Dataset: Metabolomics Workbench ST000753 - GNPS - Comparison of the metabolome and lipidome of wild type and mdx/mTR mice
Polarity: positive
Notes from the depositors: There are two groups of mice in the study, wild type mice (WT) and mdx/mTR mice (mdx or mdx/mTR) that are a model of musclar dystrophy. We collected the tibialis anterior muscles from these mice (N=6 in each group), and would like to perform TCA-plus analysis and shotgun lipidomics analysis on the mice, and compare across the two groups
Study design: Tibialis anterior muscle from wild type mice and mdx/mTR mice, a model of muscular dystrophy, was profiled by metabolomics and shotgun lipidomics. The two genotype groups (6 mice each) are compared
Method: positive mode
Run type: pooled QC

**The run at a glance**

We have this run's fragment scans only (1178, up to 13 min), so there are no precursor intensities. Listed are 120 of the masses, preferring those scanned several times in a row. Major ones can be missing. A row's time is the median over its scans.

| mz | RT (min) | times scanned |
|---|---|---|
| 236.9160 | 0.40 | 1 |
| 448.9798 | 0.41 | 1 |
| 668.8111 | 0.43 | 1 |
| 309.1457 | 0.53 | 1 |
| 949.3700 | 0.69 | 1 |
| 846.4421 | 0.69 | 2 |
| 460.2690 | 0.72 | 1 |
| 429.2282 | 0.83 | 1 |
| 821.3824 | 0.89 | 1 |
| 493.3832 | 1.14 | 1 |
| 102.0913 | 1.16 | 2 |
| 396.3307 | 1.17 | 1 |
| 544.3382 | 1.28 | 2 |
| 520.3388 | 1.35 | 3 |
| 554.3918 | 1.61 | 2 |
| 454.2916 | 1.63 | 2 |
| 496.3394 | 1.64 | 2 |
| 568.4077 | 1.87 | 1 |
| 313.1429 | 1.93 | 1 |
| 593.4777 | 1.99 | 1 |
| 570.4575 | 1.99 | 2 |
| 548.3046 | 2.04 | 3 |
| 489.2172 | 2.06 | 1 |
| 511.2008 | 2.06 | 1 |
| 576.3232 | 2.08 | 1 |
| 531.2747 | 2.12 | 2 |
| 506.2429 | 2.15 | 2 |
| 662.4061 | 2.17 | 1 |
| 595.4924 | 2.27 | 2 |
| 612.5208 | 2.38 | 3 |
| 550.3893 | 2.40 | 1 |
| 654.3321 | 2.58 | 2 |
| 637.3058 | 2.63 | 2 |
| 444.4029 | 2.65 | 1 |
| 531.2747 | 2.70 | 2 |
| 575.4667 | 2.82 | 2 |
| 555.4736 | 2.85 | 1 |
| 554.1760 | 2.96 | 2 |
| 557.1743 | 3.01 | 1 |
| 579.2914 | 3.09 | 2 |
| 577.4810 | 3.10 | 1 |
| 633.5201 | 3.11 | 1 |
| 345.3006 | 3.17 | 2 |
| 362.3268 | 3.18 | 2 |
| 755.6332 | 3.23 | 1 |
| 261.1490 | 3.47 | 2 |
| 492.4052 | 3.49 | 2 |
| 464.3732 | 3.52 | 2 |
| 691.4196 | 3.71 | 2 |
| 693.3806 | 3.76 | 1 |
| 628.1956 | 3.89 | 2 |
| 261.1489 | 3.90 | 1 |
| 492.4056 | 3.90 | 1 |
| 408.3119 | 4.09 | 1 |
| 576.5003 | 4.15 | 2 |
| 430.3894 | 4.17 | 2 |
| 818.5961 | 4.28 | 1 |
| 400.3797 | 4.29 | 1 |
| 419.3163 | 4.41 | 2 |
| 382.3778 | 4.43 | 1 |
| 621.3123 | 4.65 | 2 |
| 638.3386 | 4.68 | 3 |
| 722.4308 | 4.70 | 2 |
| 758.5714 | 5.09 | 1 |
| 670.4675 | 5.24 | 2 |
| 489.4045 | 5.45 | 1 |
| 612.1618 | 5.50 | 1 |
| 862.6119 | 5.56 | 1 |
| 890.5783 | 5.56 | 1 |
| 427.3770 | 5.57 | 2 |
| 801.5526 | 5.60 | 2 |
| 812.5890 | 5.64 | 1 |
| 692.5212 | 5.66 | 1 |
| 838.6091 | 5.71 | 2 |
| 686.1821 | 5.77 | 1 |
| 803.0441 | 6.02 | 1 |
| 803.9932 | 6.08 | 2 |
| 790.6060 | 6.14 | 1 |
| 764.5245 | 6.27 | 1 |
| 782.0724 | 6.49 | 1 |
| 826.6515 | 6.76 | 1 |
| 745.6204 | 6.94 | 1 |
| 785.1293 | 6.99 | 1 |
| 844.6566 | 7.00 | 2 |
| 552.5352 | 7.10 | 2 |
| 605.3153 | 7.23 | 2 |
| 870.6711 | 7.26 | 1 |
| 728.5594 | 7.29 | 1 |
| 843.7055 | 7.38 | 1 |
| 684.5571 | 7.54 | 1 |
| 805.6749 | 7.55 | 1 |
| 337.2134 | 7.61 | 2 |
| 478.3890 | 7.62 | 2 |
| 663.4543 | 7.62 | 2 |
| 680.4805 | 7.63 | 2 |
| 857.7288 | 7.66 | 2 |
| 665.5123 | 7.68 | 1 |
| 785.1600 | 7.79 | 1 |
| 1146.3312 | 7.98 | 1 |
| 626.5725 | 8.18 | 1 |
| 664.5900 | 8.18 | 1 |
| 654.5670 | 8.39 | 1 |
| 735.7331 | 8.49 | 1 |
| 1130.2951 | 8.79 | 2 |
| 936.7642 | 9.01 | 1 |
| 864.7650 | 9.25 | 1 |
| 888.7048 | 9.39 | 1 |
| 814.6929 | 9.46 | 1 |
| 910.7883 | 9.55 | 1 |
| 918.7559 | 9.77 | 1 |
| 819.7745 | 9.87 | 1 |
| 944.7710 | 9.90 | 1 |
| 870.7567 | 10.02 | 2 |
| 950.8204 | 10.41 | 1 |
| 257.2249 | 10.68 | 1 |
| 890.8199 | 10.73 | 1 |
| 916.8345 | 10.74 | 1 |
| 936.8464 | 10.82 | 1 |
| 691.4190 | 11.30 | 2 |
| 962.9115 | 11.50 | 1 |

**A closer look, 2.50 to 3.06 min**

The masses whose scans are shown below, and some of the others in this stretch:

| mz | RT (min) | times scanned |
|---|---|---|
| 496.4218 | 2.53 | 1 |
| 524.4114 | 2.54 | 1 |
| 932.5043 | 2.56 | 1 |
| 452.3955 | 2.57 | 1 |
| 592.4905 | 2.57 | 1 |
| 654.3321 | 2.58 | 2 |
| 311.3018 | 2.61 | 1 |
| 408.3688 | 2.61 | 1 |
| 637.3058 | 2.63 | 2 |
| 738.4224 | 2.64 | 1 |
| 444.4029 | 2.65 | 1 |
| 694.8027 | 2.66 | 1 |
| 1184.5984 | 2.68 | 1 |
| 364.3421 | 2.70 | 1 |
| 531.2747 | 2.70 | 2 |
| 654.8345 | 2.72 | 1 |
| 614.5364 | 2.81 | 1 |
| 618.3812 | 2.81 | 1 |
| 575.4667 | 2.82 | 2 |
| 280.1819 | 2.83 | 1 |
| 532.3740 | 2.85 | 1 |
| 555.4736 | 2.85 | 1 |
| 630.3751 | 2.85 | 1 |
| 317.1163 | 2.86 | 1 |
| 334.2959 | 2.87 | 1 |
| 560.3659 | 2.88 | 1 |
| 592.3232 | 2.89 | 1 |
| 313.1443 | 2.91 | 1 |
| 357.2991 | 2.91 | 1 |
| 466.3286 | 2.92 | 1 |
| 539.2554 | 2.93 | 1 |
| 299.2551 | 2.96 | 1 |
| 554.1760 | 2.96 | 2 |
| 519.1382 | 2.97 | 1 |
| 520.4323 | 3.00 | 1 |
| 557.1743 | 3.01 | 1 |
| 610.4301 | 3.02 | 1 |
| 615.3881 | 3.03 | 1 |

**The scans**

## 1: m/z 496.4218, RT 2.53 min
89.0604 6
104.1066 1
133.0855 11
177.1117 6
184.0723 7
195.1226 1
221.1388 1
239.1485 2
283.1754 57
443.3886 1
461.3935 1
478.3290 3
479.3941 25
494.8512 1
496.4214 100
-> Likely formula C26H54O7 ([M+NH4]+, ion C26H58NO7+). Estimated probability 0.97.
Peak assignments: 283.1754: C12H27O7+; 479.3941: C26H55O7+ (NH3 lost); 496.4214: precursor
Structure candidates for C26H54O7 [M+NH4]+, most likely first: 3,6,9,12,15,18-Hexaoxadotriacontan-1-ol, CCCCCCCCCCCCCCOCCOCCOCCOCCOCCOCCO, p=0.48; CCCCCCCCCCCCC(C)OCCOCCOCCOCCOCCOCCO (in silico), p=0.05; other, p=0.47

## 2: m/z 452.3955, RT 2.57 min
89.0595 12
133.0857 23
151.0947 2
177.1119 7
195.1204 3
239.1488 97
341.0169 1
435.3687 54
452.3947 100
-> Likely formula C24H50O6 ([M+NH4]+, ion C24H54NO6+). Estimated probability 0.98. Class: Organooxygen compounds.
Peak assignments: 239.1488: C10H23O6+; 435.3687: C24H51O6+ (NH3 lost); 452.3947: precursor
Structure candidates for C24H50O6 [M+NH4]+, most likely first: CCCCCCCCCCCCCCOCCOCCOCCOCCOCCO, p=0.43; CCCCCCCCCCCCC(C)OCCOCCOCCOCCOCCO (in silico), p=0.05; other, p=0.52

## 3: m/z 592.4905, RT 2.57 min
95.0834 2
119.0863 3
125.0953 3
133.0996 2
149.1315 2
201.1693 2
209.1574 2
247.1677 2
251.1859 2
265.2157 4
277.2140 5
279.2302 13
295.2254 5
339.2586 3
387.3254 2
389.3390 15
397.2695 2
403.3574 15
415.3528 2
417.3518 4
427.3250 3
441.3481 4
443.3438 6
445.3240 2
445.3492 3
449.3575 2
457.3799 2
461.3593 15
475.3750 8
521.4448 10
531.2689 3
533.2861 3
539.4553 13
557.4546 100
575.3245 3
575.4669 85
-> Likely formula C36H62O5 ([M+NH4]+, ion C36H66NO5+). Estimated probability 0.89.
Peak assignments: 277.2140: C18H29O2+; 279.2302: C18H31O2+; 295.2254: C18H31O3+; 389.3390: C26H45O2+; 403.3574: C27H47O2+; 461.3593: C29H49O4+; 475.3750: C30H51O4+; 557.4546: C36H61O4+ (H2O + NH3 lost); 575.4669: C36H63O5+ (NH3 lost)

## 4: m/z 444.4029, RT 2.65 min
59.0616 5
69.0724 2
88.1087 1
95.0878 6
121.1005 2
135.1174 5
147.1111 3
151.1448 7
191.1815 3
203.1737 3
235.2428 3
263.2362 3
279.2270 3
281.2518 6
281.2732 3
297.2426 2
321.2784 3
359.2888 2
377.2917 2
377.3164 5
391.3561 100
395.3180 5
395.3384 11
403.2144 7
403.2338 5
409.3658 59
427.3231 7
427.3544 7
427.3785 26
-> [M+NH4]+ of C26H50O4; a weak lead is Hexacosanedioate, O=C(O)CCCCCCCCCCCCCCCCCCCCCCCCC(=O)O or something close to it. Estimated probability 0.63.
Peak assignments: 135.1174: C10H15+; 391.3561: C26H47O2+ (2 H2O + NH3 lost); 409.3658: C26H49O3+ (H2O + NH3 lost); 427.3785: C26H51O4+ (NH3 lost)

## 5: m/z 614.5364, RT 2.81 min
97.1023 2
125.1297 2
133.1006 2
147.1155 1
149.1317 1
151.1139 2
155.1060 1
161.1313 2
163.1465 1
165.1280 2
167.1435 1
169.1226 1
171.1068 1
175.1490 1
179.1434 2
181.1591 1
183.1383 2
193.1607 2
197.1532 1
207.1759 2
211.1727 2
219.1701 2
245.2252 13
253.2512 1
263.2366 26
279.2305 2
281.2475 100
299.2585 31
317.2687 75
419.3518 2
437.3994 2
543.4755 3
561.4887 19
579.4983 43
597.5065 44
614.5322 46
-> Likely formula C36H68O6 ([M+NH4]+, ion C36H72NO6+). Estimated probability 0.91.
Peak assignments: 245.2252: C18H29+; 263.2366: C18H31O+; 281.2475: C18H33O2+; 299.2585: C18H35O3+; 317.2687: C18H37O4+; 561.4887: C36H65O4+ (2 H2O + NH3 lost); 579.4983: C36H67O5+ (H2O + NH3 lost); 597.5065: C36H69O6+ (NH3 lost); 614.5322: precursor

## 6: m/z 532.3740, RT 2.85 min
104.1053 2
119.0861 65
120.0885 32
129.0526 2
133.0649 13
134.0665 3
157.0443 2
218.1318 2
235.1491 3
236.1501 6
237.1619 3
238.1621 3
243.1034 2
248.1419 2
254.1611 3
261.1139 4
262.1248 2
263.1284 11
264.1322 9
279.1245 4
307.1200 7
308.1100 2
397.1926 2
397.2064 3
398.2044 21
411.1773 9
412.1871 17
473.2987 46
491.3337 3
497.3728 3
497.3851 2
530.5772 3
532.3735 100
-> Mass differences fit C3H9N to 473.2987. Fragments with one fitting formula: 119.0861 C9H11+.

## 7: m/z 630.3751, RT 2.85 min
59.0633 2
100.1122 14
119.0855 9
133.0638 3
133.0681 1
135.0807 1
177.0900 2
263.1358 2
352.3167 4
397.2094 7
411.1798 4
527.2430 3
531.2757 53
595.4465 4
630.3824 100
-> Fragments with one fitting formula: 119.0855 C9H11+, 100.1122 C6H14N+.

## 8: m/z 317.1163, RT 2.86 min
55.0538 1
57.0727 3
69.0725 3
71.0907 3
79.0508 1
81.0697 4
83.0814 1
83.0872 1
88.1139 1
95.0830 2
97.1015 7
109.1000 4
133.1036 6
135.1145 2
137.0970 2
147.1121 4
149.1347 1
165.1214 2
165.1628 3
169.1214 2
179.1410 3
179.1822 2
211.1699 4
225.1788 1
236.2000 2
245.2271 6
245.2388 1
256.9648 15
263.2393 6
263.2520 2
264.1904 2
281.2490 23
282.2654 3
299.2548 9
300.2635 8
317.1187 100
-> Fragments with one fitting formula: 147.1121 C6H15N2O2+, 137.0970 C9H13O+, 97.1015 C7H13+, 81.0697 C6H9+.

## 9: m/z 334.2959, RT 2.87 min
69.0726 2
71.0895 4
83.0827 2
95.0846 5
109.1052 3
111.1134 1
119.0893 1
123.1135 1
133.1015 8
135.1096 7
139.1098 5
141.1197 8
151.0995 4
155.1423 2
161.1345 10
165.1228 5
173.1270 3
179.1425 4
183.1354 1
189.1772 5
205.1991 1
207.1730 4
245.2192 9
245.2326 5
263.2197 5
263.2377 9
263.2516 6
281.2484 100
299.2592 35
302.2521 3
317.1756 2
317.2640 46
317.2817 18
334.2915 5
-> Likely 9,10-Dihydroxystearic acid, CCCCCCCCC(O)C(O)CCCCCCCC(=O)O or a close isomer (C18H36O4, [M+NH4]+). Estimated probability 0.71. Class: Fatty Acyls.
Peak assignments: 95.0846: C7H11+; 133.1015: C10H13+; 263.2197: C14H31O4+ (C4H9N lost); 263.2377: C18H31O+; 281.2484: C18H33O2+ (2 H2O + NH3 lost); 299.2592: C18H35O3+ (H2O + NH3 lost); 334.2915: precursor

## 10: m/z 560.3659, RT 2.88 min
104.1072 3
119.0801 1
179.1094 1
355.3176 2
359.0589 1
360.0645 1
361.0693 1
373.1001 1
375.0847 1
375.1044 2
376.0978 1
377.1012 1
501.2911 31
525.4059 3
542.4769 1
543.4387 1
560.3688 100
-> Mass differences fit C3H9N to 501.2911. Fragments with one fitting formula: 104.1072 C5H14NO+.

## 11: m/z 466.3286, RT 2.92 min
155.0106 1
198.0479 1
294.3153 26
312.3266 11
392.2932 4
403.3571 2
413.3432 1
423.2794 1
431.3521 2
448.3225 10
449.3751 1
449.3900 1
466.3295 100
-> Likely formula C23H48NO6P ([M+H]+, ion C23H49NO6P+). Estimated probability 0.98. Class: Glycerophospholipids.
Peak assignments: 155.0106: C3H8O5P+; 294.3153: C20H40N+; 312.3266: C20H42NO+; 392.2932: C20H43NO4P+ (C3H6O2 lost); 466.3295: precursor

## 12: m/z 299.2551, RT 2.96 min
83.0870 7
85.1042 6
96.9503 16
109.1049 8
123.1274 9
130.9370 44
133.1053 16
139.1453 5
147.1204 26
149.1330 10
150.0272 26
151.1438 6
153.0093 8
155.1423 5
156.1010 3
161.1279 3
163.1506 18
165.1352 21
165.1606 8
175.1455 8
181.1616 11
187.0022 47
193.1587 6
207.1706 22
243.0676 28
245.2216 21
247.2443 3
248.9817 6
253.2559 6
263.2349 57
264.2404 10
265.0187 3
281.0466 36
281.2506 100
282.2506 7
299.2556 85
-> Mass differences fit 2 H2O to 263.2349, 3 H2O to 245.2216.

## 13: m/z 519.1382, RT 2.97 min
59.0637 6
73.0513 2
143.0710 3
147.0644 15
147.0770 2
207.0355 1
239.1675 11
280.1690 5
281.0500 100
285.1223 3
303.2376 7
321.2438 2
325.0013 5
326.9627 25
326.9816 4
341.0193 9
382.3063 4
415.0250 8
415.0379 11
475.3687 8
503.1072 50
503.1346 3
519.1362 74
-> Reads as siloxane background ion. Estimated probability 0.95.

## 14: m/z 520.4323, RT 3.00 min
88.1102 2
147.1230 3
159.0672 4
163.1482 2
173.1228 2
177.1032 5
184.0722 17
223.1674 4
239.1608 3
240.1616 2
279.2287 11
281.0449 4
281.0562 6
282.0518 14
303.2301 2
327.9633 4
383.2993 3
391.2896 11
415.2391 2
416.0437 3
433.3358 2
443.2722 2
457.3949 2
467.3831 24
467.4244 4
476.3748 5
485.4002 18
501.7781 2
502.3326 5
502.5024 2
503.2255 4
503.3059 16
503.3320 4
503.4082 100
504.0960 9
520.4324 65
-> Ranked ion formulas (unconfirmed): C27H58N3O6+, score 0.12.

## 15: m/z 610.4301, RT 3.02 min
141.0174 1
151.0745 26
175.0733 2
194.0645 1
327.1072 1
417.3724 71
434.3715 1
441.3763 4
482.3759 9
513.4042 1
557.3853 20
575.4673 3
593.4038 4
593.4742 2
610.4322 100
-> Likely formula C34H56O8 ([M+NH4]+, ion C34H60NO8+). Estimated probability 1.00. Class: Prenol lipids.
Peak assignments: 151.0745: C9H11O2+; 417.3724: C28H49O2+; 482.3759: C32H50O3+•; 557.3853: C34H53O6+ (2 H2O + NH3 lost); 593.4038: C34H57O8+ (NH3 lost); 610.4322: precursor
Structure candidates for C34H56O8 [M+NH4]+, most likely first: Cc1c(OC2OC(C(=O)O)C(O)C(O)C2O)cc2c(c1C)OC(C)(CCCC(C)CCCC(C)CCCC(C)C)CC2 (in silico), p=0.19; other, p=0.81

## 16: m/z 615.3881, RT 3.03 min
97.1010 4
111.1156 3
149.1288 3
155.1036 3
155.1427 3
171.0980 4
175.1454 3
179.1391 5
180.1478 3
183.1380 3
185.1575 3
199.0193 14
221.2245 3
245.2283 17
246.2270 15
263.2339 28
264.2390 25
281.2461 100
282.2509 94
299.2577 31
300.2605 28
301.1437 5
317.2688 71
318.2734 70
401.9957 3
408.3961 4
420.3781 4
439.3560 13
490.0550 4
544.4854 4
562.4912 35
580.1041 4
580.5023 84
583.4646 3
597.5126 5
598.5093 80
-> Elutes with scan 15, and the two masses fit one molecule, C34H56O8, as [M+NH4]+ there and [M+Na]+ here. The ion is then C34H56NaO8+.

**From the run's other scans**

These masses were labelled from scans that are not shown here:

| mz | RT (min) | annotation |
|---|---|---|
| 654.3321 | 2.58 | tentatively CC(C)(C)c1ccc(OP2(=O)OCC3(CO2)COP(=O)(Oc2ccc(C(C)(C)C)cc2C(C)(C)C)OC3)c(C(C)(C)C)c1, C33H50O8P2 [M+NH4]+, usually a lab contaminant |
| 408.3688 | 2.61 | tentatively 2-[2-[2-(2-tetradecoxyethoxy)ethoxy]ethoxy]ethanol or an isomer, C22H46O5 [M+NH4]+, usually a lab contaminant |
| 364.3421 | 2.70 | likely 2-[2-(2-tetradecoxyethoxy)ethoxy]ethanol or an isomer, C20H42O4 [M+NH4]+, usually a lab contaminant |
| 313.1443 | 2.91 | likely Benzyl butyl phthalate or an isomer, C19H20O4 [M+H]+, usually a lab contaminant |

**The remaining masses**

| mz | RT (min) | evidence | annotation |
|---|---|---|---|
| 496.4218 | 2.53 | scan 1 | probably C26H54O7 [M+NH4]+, in a PEG-type series, so probably a contaminant |
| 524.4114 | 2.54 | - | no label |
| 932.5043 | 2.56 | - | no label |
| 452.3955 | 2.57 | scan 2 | probably C24H50O6 [M+NH4]+, in a PEG-type series, so probably a contaminant |
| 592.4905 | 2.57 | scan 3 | probably C36H62O5 [M+NH4]+ |
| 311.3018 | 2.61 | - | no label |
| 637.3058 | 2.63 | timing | probably [M+H]+ of the molecule that gives 654.3321 (C33H50O8P2), usually a lab contaminant |
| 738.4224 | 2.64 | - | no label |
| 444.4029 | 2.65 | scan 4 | tentatively Hexacosanedioate or an isomer, C26H50O4 [M+NH4]+ |
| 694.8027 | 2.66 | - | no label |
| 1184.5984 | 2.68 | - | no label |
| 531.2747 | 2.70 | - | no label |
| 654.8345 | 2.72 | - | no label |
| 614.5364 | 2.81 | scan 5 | probably C36H68O6 [M+NH4]+ |
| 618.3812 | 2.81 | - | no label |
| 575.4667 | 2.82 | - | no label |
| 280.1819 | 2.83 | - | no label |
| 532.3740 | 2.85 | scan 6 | no label |
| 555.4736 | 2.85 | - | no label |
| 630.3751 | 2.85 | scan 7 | no label |
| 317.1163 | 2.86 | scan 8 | no label |
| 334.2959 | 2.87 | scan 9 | likely 9,10-Dihydroxystearic acid or an isomer, C18H36O4 [M+NH4]+ |
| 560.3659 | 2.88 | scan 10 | no label |
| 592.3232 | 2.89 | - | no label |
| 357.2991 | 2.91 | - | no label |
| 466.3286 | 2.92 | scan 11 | probably C23H48NO6P [M+H]+ |
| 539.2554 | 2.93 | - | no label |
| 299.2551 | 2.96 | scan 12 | no label |
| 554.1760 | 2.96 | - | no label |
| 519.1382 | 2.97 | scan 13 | probably a siloxane background ion |
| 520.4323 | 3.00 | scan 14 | no label |
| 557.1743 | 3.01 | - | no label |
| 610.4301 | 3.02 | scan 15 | probably C34H56O8 [M+NH4]+ |
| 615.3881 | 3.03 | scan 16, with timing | probably [M+Na]+ of the molecule that gives 610.4301 (C34H56O8) |

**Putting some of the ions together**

- At 2.58 min, 2 masses probably come from one molecule, tentatively CC(C)(C)c1ccc(OP2(=O)OCC3(CO2)COP(=O)(Oc2ccc(C(C)(C)C)cc2C(C)(C)C)OC3)c(C(C)(C)C)c1 (C33H50O8P2), usually a lab contaminant: 654.3321 [M+NH4]+ and 637.3058 [M+H]+.
- At 3.02 min, 2 masses probably come from one molecule, C34H56O8: 610.4301 [M+NH4]+ and 615.3881 [M+Na]+.